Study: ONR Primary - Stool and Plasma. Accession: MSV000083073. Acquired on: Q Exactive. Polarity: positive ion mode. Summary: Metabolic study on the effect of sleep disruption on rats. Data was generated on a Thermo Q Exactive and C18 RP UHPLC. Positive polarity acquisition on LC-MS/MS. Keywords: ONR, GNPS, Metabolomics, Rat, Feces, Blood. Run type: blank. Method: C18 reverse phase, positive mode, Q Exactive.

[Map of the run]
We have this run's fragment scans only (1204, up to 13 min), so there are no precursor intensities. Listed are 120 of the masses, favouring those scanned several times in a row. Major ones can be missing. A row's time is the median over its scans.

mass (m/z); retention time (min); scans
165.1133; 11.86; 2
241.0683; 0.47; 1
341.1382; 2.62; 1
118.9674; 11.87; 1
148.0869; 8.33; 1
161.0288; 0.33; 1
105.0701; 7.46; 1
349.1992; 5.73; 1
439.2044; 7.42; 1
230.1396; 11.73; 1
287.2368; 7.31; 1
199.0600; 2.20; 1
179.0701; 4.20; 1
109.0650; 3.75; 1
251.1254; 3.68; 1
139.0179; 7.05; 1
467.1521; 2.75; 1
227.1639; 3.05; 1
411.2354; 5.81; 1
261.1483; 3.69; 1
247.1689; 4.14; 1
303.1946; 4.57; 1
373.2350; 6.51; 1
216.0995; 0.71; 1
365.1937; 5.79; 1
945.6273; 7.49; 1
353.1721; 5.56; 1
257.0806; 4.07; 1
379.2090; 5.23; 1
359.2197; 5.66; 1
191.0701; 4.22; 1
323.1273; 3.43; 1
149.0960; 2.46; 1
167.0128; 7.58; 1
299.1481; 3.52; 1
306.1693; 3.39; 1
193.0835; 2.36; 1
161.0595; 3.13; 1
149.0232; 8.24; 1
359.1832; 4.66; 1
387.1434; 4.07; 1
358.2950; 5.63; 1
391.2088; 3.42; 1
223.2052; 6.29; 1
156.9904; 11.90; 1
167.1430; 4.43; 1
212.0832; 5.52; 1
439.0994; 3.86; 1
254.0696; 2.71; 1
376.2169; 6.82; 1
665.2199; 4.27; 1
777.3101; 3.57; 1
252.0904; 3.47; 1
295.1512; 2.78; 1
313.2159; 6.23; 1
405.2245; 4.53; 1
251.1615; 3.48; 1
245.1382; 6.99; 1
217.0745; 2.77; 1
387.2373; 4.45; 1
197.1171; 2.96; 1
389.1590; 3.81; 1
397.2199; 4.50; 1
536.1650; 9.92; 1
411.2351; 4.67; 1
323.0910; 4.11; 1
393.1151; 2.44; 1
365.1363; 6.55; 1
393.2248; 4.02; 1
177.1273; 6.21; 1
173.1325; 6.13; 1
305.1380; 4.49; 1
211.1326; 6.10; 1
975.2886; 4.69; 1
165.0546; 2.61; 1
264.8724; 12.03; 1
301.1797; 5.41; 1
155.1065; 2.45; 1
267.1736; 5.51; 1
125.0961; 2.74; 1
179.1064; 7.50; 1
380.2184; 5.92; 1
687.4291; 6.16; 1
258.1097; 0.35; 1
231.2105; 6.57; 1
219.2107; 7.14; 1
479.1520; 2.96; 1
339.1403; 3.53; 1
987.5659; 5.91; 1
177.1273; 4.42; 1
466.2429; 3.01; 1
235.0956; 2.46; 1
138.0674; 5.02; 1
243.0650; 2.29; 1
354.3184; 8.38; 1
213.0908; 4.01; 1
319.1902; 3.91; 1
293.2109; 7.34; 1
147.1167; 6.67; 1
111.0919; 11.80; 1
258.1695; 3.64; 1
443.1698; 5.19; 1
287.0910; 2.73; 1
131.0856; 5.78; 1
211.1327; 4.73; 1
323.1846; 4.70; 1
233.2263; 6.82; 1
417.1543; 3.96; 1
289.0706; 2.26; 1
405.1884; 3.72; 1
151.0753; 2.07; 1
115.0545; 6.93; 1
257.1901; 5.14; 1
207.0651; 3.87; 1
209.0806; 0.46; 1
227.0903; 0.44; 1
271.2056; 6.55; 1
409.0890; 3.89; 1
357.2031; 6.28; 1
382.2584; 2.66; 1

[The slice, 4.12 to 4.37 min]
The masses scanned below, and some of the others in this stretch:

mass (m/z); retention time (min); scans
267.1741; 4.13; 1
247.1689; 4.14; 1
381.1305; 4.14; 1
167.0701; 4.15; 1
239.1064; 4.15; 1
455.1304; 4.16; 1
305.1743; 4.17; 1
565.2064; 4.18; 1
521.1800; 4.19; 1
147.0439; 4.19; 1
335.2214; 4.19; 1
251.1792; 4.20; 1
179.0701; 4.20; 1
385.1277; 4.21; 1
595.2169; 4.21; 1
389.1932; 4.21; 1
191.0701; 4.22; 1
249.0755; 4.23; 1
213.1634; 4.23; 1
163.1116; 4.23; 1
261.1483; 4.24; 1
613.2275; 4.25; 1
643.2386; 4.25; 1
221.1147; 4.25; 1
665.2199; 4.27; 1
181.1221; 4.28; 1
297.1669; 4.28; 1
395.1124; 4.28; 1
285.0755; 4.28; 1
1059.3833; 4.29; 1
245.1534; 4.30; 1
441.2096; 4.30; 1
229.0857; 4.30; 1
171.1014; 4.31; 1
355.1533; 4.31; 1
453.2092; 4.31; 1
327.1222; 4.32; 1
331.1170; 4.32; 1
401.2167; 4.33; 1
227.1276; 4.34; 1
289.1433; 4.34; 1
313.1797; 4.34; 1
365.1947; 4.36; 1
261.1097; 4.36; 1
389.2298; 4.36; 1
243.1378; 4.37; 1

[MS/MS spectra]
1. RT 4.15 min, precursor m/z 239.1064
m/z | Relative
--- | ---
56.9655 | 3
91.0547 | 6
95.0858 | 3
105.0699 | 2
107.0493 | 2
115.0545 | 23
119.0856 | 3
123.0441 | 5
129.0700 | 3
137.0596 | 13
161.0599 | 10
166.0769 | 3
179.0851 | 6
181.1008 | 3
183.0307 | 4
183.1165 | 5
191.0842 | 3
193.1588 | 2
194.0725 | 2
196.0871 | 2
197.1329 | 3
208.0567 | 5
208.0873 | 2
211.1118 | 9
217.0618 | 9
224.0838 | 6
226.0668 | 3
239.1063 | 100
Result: Composition C16H15O2+; not identified further.
Peak assignments:
  239.1063 C16H15O2+ precursor
  224.0838 C15H12O2+•
  211.1118 C15H15O+ loss of CO
  194.0725 C14H10O+•
  183.1165 C14H15+ loss of C2O2
  181.1008 C14H13+ loss of C2H2O2
  179.0851 C14H11+ loss of C2H4O2
  161.0599 C10H9O2+ loss of C6H6
  137.0596 C8H9O2+ loss of C8H6
  129.0700 C10H9+ loss of C6H6O2
  123.0441 C7H7O2+ loss of C9H8
  119.0856 C9H11+ loss of C7H4O2
  115.0545 C9H7+ loss of C7H8O2
  107.0493 C7H7O+ loss of C9H8O
  105.0699 C8H9+ loss of C8H6O2
  91.0547 C7H7+ loss of C9H8O2

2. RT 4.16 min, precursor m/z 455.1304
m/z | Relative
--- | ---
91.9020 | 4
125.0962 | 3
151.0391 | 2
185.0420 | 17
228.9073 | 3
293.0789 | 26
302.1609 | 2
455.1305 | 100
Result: Tentative composition C22H24NaO9+.
Peak assignments:
  455.1305 C22H24NaO9+ precursor
  293.0789 C16H14NaO4+ loss of C6H10O5
  185.0420 C6H10NaO5+
  151.0391 C8H7O3+
  125.0962 C8H13O+

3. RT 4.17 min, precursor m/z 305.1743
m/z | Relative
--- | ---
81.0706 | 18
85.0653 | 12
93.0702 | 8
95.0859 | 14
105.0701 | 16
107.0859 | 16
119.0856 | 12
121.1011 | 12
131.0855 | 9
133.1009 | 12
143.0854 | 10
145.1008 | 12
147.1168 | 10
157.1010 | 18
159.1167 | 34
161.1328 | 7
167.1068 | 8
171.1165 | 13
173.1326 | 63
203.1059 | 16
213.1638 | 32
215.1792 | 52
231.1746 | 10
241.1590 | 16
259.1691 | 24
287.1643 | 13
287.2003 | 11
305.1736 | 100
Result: Mass differences fit CH2O2 to 259.1691, CH2O2 + H2O to 241.1590, C5H8O4 to 173.1326, C6H10O4 to 159.1167. Small ions: 173.1326 C13H17+, 161.1328 C12H17+, 159.1167 C12H15+, 147.1168 C11H15+, 143.0854 C11H11+, 131.0855 C10H11+, 121.1011 C9H13+, 119.0856 C9H11+, 107.0859 C8H11+, 105.0701 C8H9+, 95.0859 C7H11+, 93.0702 C7H9+, 85.0653 C5H9O+, 81.0706 C6H9+. Formula: undetermined. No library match.

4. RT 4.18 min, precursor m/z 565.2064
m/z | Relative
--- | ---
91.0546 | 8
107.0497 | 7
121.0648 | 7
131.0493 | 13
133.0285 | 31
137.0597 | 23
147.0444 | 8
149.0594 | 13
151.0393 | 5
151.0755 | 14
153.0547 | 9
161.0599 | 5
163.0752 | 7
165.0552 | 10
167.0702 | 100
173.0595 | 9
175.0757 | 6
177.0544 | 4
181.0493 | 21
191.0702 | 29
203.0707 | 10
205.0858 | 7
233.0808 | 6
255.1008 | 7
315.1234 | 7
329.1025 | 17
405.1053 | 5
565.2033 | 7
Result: Composition C31H33O10+; not identified further.
Peak assignments:
  565.2033 C31H33O10+ precursor
  329.1025 C18H17O6+
  315.1234 C18H19O5+
  233.0808 C13H13O4+
  205.0858 C12H13O3+
  203.0707 C12H11O3+
  191.0702 C11H11O3+
  181.0493 C9H9O4+
  177.0544 C10H9O3+
  175.0757 C11H11O2+
  173.0595 C11H9O2+
  167.0702 C9H11O3+
  165.0552 C9H9O3+
  163.0752 C10H11O2+
  161.0599 C10H9O2+
  153.0547 C8H9O3+
  151.0755 C9H11O2+
  151.0393 C8H7O3+
  149.0594 C9H9O2+
  147.0444 C9H7O2+
  137.0597 C8H9O2+
  133.0285 C8H5O2+
  131.0493 C9H7O+
  121.0648 C8H9O+
  107.0497 C7H7O+
  91.0546 C7H7+

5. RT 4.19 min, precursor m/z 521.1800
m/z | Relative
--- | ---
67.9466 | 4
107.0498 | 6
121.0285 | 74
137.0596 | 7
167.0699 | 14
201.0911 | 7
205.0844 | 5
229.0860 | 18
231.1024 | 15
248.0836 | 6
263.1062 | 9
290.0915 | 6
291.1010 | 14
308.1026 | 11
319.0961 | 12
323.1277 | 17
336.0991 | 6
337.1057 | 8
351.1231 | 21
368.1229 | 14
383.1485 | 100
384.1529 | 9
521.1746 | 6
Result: C29H29O9+; most likely C29H28O9 as [M+H]+. No structure assigned.
Peak assignments:
  351.1231 C21H19O5+ loss of C8H10O4
  323.1277 C20H19O4+ loss of C9H10O5
  231.1024 C14H15O3+
  229.0860 C14H13O3+
  201.0911 C13H13O2+
  167.0699 C9H11O3+
  137.0596 C8H9O2+
  121.0285 C7H5O2+
  107.0498 C7H7O+

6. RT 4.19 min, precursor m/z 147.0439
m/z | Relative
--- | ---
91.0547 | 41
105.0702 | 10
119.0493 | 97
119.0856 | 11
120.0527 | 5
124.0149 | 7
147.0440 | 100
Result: Composition C9H7O2+; not identified further. A better scan would help confirm this.
Peak assignments:
  147.0440 C9H7O2+ precursor
  119.0493 C8H7O+ loss of CO
  91.0547 C7H7+ loss of C2O2

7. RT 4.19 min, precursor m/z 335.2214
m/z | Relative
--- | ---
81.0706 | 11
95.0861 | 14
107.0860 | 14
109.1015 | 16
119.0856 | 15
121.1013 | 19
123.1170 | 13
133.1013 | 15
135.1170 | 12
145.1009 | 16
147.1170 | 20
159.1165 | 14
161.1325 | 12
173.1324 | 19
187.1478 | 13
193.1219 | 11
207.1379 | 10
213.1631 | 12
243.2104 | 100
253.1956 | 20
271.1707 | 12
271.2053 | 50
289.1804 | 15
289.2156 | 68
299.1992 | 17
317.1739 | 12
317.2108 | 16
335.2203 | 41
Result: C20H31O4+; most likely C20H30O4 as [M+H]+. No structure assigned.
Peak assignments:
  335.2203 C20H31O4+ precursor
  289.1804 C18H25O3+ loss of C2H6O
  271.1707 C18H23O2+
  253.1956 C19H25+
  243.2104 C18H27+ loss of C2H4O4
  207.1379 C13H19O2+ loss of C7H12O2
  193.1219 C12H17O2+ loss of C8H14O2
  187.1478 C14H19+ loss of C6H12O4
  173.1324 C13H17+ loss of C7H14O4
  161.1325 C12H17+ loss of C8H14O4
  159.1165 C12H15+ loss of C8H16O4
  147.1170 C11H15+ loss of C9H16O4
  145.1009 C11H13+ loss of C9H18O4
  135.1170 C10H15+
  133.1013 C10H13+
  123.1170 C9H15+
  121.1013 C9H13+
  119.0856 C9H11+
  109.1015 C8H13+
  107.0860 C8H11+
  95.0861 C7H11+
  81.0706 C6H9+
Chance of each structure for C20H30O4 [M+H]+:
  C=CC1(C)CC(O)C2(CCC3C(C)(C(=O)O)CCCC3(C)C2=O)C1 (0.39)
  Agathic acid, C=C1CCC2C(C)(C(=O)O)CCCC2(C)C1CCC(C)=CC(=O)O (0.17)
  CC1(C(=O)O)CCCC2(C)C3CCC4CC3(CCC12)CC4C(=O)O (0.11)
  CC12CCC3C(CCC4C(C)(C(=O)O)CCCC34C)(COC1=O)C2 (0.05)
  CC12CCC3C(CCC4C(C)(C(=O)O)CCCC34C)(CC(=O)O1)C2 (0.03)
  none of these (0.25)

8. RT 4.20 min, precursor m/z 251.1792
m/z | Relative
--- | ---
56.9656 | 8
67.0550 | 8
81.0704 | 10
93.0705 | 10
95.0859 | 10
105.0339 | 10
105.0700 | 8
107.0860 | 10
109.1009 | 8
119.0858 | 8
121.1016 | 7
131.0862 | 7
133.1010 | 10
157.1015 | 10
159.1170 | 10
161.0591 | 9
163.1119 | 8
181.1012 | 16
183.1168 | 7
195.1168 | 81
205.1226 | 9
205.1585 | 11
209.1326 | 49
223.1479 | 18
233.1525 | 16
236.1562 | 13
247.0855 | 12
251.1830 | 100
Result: Mass differences fit C2H4 to 223.1479, C3H6 to 209.1326, C4H8 to 195.1168. Candidate ion formulas, none certain: C19H23+ 0.87. Assuming C19H23+: assigned ions: 223.1479 C17H19+, 209.1326 C16H17+, 195.1168 C15H15+, 183.1168 C14H15+, 181.1012 C14H13+, 159.1170 C12H15+, 157.1015 C12H13+, 133.1010 C10H13+, 131.0862 C10H11+, 121.1016 C9H13+, 119.0858 C9H11+, 109.1009 C8H13+, 107.0860 C8H11+, 105.0700 C8H9+, 95.0859 C7H11+, 93.0705 C7H9+, 81.0704 C6H9+, 67.0550 C5H7+. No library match.

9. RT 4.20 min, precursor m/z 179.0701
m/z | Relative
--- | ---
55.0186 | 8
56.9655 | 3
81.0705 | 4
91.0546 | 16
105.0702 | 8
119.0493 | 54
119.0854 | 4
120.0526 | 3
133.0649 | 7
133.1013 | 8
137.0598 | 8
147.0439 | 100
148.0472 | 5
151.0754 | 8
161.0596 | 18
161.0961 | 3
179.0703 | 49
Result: Level 2: Coniferyl aldehyde | C10H10O3 | [M+H]+ | COc1cc(C=CC=O)ccc1O Regioisomers cannot be ruled out by MS2. Belongs to Benzenoids / Phenols.
Peak assignments:
  179.0703 C10H11O3+ precursor
  161.0596 C10H9O2+ loss of H2O
  151.0754 C9H11O2+ loss of CO
  147.0439 C9H7O2+ coumaroyl acylium
  137.0598 C8H9O2+ loss of C2H2O
  133.0649 C9H9O+ loss of CH2O2
  119.0493 C8H7O+ loss of C2H4O2
  105.0702 C8H9+ loss of C2H2O3
  91.0546 C7H7+ benzyl/tropylium
  55.0186 C3H3O+ loss of C7H8O2

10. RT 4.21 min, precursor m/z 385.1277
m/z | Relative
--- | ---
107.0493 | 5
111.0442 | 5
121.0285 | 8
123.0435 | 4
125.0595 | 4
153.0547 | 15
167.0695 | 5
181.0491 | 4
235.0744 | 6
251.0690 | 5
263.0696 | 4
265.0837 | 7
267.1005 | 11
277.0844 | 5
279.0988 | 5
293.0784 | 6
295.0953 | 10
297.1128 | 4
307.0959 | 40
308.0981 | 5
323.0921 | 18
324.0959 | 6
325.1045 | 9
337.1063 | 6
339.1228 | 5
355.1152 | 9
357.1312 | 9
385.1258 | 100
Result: Mass differences fit CH2O2 to 339.1228. Small ions: 153.0547 C8H9O3+, 111.0442 C6H7O2+, 107.0493 C7H7O+. Formula: undetermined. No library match.

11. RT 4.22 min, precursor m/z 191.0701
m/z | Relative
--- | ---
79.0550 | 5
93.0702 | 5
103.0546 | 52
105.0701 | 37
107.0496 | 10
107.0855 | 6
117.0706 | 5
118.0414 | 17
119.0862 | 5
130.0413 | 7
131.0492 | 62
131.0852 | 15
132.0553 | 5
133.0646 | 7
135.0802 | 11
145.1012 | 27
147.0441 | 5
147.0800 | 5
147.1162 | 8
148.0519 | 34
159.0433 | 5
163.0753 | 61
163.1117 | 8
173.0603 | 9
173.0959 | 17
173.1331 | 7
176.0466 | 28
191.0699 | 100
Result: Composition C11H11O3+; not identified further.
Peak assignments:
  191.0699 C11H11O3+ precursor
  176.0466 C10H8O3+•
  173.0603 C11H9O2+ loss of H2O
  163.0753 C10H11O2+ loss of CO
  148.0519 C9H8O2+•
  147.0800 C10H11O+ loss of CO2
  147.0441 C9H7O2+ loss of C2H4O
  135.0802 C9H11O+ loss of C2O2
  133.0646 C9H9O+ loss of C2H2O2
  131.0492 C9H7O+ loss of C2H4O2
  130.0413 C9H6O+•
  119.0862 C9H11+ loss of C2O3
  118.0414 C8H6O+•
  117.0706 C9H9+ loss of C2H2O3
  107.0855 C8H11+ loss of C3O3
  107.0496 C7H7O+ loss of C4H4O2
  105.0701 C8H9+ loss of C3H2O3
  103.0546 C8H7+ loss of C3H4O3
  93.0702 C7H9+ loss of C4H2O3
  79.0550 C6H7+ loss of C5H4O3

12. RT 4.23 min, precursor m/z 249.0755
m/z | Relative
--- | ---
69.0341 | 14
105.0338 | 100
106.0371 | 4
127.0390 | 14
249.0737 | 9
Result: Composition C13H13O5+; not identified further.
Peak assignments:
  249.0737 C13H13O5+ precursor
  127.0390 C6H7O3+ loss of C7H6O2
  105.0338 C7H5O+ loss of C6H8O4
  69.0341 C4H5O+ loss of C9H8O4
Chance of each structure:
  O=C(OC1C2OCC(O2)C2OC21)c1ccccc1 as [M+H]+ (0.12)
  O=C(OC1COC2C(=O)COC12)c1ccccc1 as [M+H]+ (0.12)
  O=C(OC1C(O)C2COC(O2)C1O)c1ccccc1 as [M+H-H2O]+ (0.05)
  O=C(OC1C2COC(O2)C2OC12)c1ccccc1 as [M+H]+ (in silico) (0.03)
  none of these (0.68)

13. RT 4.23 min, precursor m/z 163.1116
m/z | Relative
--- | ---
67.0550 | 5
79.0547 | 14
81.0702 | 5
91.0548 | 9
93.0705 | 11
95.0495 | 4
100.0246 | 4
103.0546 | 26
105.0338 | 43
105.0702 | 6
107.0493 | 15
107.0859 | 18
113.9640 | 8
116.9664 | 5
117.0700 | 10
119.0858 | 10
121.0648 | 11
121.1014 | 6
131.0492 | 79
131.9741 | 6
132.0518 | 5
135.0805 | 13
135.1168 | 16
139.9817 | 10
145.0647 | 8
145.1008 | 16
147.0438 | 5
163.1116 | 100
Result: Composition C11H15O+; not identified further. Possibly formed in the source.
Peak assignments:
  163.1116 C11H15O+ precursor
  145.1008 C11H13+ loss of H2O
  135.1168 C10H15+ loss of CO
  135.0805 C9H11O+ loss of C2H4
  121.1014 C9H13+ loss of C2H2O
  121.0648 C8H9O+ loss of C3H6
  119.0858 C9H11+ loss of C2H4O
  117.0700 C9H9+ loss of C2H6O
  107.0859 C8H11+ loss of C3H4O
  107.0493 C7H7O+ loss of C4H8
  105.0702 C8H9+ loss of C3H6O
  105.0338 C7H5O+ loss of C4H10
  103.0546 C8H7+ loss of C3H8O
  95.0495 C6H7O+ loss of C5H8
  93.0705 C7H9+ loss of C4H6O
  91.0548 C7H7+ loss of C4H8O
  81.0702 C6H9+ loss of C5H6O
  79.0547 C6H7+ loss of C5H8O
  67.0550 C5H7+ loss of C6H8O

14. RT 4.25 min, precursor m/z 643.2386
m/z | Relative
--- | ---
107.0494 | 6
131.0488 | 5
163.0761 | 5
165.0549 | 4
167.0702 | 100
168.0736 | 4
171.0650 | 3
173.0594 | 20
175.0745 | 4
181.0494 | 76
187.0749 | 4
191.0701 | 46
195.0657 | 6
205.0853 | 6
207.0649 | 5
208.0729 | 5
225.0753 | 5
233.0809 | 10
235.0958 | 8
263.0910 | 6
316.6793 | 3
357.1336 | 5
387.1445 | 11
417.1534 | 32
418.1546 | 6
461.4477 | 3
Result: C33H39O13+; most likely C33H38O13 as [M+H]+. No structure assigned. Likely class: Furanoid lignans.
Peak assignments:
  387.1445 C21H23O7+
  357.1336 C20H21O6+
  233.0809 C13H13O4+
  207.0649 C11H11O4+
  195.0657 C10H11O4+
  191.0701 C11H11O3+
  181.0494 C9H9O4+
  173.0594 C11H9O2+
  167.0702 C9H11O3+
  165.0549 C9H9O3+
  163.0761 C10H11O2+
  131.0488 C9H7O+
  107.0494 C7H7O+

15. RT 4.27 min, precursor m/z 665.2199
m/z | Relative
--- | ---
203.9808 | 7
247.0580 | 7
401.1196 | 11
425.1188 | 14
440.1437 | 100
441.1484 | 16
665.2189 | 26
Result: Elutes with scan 14, and together they fit one molecule, C33H38O13, as [M+H]+ there and [M+Na]+ here. So this ion is probably C33H38NaO13+.

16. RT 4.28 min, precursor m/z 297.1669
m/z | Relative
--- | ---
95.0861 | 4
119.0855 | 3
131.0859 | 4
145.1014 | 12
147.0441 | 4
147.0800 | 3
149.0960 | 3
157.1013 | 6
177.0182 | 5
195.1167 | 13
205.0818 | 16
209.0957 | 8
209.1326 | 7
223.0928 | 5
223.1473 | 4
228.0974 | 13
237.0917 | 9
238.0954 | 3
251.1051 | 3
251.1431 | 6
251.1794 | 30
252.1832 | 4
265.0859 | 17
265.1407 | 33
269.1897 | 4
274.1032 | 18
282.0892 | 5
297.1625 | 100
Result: Mass differences fit CH4O to 265.1407. Small ions: 157.1013 C12H13+, 145.1014 C11H13+, 131.0859 C10H11+, 119.0855 C9H11+, 95.0861 C7H11+. Formula: undetermined. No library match.

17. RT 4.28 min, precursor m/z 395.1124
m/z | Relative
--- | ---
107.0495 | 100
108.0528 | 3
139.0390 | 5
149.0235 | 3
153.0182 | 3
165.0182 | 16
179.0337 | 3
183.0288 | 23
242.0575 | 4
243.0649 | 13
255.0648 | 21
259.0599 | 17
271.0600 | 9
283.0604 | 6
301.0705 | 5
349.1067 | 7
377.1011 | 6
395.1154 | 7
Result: C22H19O7+; most likely C22H18O7 as [M+H]+. No structure assigned. Likely class: Diarylheptanoids.
Peak assignments:
  395.1154 C22H19O7+ precursor
  301.0705 C16H13O6+ loss of C6H6O
  283.0604 C16H11O5+ loss of C6H8O2
  271.0600 C15H11O5+ loss of C7H8O2
  259.0599 C14H11O5+ loss of C8H8O2
  243.0649 C14H11O4+ loss of C8H8O3
  183.0288 C8H7O5+
  165.0182 C8H5O4+
  139.0390 C7H7O3+
  107.0495 C7H7O+
Chance of each structure for C22H18O7 [M+H]+:
  O=C1c2c(O)cc(O)c(Cc3cccc(O)c3)c2OC(c2ccc(O)cc2)C1O (0.13)
  none of these (0.87)

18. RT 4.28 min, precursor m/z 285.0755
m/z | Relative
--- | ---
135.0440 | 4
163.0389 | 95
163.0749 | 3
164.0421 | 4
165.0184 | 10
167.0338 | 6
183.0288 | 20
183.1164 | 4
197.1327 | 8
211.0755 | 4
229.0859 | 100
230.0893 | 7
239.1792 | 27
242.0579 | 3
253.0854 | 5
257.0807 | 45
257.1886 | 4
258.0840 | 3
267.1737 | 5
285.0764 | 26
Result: Composition C16H13O5+; not identified further. Likely class: Isoflavonoids. Possibly formed in the source.
Peak assignments:
  285.0764 C16H13O5+ precursor
  257.0807 C15H13O4+ loss of CO
  229.0859 C14H13O3+ loss of C2O2
  183.0288 C8H7O5+ loss of C8H6
  167.0338 C8H7O4+ loss of C8H6O
  165.0184 C8H5O4+ loss of C8H8O
  163.0389 C9H7O3+ loss of C7H6O2
  135.0440 C8H7O2+ loss of C8H6O3

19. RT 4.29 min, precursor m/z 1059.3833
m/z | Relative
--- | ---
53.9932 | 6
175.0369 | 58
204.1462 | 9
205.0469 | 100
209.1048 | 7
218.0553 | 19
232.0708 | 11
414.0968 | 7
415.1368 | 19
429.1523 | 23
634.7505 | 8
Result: Tentative composition C53H64NaO21+.
Peak assignments:
  429.1523 C21H26NaO8+
  415.1368 C20H24NaO8+
  232.0708 C11H13NaO4+•
  218.0553 C10H11NaO4+•
  205.0469 C9H10NaO4+
  175.0369 C8H8NaO3+

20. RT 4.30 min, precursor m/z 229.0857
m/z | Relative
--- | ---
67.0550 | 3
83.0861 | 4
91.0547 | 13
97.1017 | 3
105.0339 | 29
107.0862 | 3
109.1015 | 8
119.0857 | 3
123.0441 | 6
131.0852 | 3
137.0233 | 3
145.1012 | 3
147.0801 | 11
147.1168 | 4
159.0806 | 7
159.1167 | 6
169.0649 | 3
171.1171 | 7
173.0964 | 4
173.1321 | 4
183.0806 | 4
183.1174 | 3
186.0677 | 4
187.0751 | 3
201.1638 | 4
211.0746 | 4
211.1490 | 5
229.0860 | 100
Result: Composition C14H13O3+; not identified further.
Peak assignments:
  229.0860 C14H13O3+ precursor
  187.0751 C12H11O2+ loss of C2H2O
  186.0677 C12H10O2+•
  183.0806 C13H11O+ loss of CH2O2
  173.0964 C12H13O+ loss of C2O2
  169.0649 C12H9O+ loss of C2H4O2
  159.0806 C11H11O+ loss of C3H2O2
  147.0801 C10H11O+ loss of C4H2O2
  145.1012 C11H13+ loss of C3O3
  137.0233 C7H5O3+ loss of C7H8
  131.0852 C10H11+ loss of C4H2O3
  123.0441 C7H7O2+ loss of C7H6O
  105.0339 C7H5O+ loss of C7H8O2
  91.0547 C7H7+ loss of C7H6O3
  67.0550 C5H7+ loss of C9H6O3
Chance of each structure for C14H12O3 [M+H]+:
  Benzilic acid, O=C(O)C(O)(c1ccccc1)c1ccccc1 (0.10)
  none of these (0.90)

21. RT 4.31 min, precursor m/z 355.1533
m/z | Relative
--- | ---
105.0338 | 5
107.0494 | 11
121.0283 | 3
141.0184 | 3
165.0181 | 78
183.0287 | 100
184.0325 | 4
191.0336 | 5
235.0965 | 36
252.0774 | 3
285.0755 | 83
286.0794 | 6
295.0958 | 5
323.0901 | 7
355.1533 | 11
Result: C21H23O5+; most likely C21H22O5 as [M+H]+. No structure assigned. Likely class: Flavonoids.
Peak assignments:
  355.1533 C21H23O5+ precursor
  235.0965 C13H15O4+ loss of C8H8O
  191.0336 C10H7O4+ loss of C11H16O
  183.0287 C8H7O5+ loss of C13H16
  165.0181 C8H5O4+ loss of C13H18O
  107.0494 C7H7O+
  105.0338 C7H5O+
Chance of each structure for C21H22O5 [M+H]+:
  CC(C)=CCCc1c(O)cc(O)c2c1OC(c1ccc(O)cc1)CC2=O (0.44)
  CC(C)=CCCc1c(O)cc2c(c1O)C(=O)CC(c1ccc(O)cc1)O2 (in silico) (0.03)
  none of these (0.53)

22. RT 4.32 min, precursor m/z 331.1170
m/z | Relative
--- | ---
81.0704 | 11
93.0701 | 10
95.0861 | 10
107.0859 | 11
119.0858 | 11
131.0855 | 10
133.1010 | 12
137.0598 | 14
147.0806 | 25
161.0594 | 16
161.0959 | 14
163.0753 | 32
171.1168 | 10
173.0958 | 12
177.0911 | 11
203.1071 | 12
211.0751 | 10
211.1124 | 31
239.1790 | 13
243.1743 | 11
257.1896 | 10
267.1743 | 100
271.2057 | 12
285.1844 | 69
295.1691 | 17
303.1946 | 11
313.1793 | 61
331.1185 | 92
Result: Tentative composition C18H19O6+. A better scan would help confirm this.

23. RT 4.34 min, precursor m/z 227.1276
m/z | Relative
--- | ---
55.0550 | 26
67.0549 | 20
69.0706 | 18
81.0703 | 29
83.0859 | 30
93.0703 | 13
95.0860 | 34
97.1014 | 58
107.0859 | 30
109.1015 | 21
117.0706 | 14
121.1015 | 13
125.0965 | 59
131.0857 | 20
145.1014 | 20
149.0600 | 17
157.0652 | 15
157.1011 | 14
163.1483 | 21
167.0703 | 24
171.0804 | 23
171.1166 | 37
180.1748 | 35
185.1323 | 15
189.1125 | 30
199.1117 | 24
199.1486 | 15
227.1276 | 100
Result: C12H19O4+; most likely C12H18O4 as [M+H]+. No structure assigned.
Peak assignments:
  227.1276 C12H19O4+ precursor
  189.1125 C9H17O4+ loss of C3H2
  167.0703 C9H11O3+ loss of C3H8O
  157.0652 C11H9O+
  149.0600 C9H9O2+
  145.1014 C11H13+
  131.0857 C10H11+
  125.0965 C8H13O+ loss of C4H6O3
  121.1015 C9H13+ loss of C3H6O4
  117.0706 C9H9+
  109.1015 C8H13+ loss of C4H6O4
  107.0859 C8H11+ loss of C4H8O4
  97.1014 C7H13+ loss of C5H6O4
  95.0860 C7H11+ loss of C5H8O4
  93.0703 C7H9+ loss of C5H10O4
  83.0859 C6H11+ loss of C6H8O4
  81.0703 C6H9+ loss of C6H10O4
  69.0706 C5H9+ loss of C7H10O4
  67.0549 C5H7+ loss of C7H12O4
  55.0550 C4H7+ loss of C8H12O4
Chance of each structure for C12H18O4 [M+H]+:
  C#CCOC(=O)CCCCCCCC(=O)O (in silico) (0.14)
  bis(prop-2-enyl) hexanedioate, C=CCOC(=O)CCCCC(=O)OCC=C (0.04)
  8-but-3-yn-2-yloxy-8-oxooctanoic acid, C#CC(C)OC(=O)CCCCCCC(=O)O (0.03)
  none of these (0.79)

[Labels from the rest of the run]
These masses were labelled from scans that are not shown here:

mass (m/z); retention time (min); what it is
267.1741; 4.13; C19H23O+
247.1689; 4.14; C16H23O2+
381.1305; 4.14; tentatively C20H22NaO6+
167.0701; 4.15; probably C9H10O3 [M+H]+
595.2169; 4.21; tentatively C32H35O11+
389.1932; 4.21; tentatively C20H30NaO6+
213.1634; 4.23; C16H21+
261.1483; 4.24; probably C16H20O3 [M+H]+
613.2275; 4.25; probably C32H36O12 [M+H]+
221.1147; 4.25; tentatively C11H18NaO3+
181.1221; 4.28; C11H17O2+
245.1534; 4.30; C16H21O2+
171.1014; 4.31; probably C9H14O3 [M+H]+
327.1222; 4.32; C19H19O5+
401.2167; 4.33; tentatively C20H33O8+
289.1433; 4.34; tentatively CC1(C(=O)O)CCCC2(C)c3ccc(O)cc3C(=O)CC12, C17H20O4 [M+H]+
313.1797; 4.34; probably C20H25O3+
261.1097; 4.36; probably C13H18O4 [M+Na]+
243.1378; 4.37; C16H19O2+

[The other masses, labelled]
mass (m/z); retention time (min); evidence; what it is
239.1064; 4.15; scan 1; C16H15O2+
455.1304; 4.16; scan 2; tentatively C22H24NaO9+
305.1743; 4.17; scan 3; unlabelled
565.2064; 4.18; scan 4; C31H33O10+
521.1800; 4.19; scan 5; probably C29H28O9 [M+H]+
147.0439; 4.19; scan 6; probably C9H7O2+
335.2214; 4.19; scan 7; probably C20H30O4 [M+H]+
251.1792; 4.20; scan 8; unlabelled
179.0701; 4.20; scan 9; putatively Coniferyl aldehyde, C10H10O3 [M+H]+
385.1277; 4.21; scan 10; unlabelled
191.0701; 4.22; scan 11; C11H11O3+
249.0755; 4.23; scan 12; C13H13O5+
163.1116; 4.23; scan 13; C11H15O+
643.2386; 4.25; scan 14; probably C33H38O13 [M+H]+
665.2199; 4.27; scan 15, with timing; probably [M+Na]+ of the molecule that gives 643.2386 (C33H38O13)
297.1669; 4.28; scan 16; unlabelled
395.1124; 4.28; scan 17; probably C22H18O7 [M+H]+
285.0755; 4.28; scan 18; C16H13O5+
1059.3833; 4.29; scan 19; tentatively C53H64NaO21+
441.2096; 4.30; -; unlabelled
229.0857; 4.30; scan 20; C14H13O3+
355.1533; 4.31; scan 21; probably C21H22O5 [M+H]+
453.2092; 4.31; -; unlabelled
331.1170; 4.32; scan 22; tentatively C18H19O6+
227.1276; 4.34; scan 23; probably C12H18O4 [M+H]+
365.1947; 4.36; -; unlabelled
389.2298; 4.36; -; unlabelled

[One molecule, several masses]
- At 4.25 min, 2 masses probably come from one molecule, C33H38O13: 643.2386 [M+H]+ and 665.2199 [M+Na]+.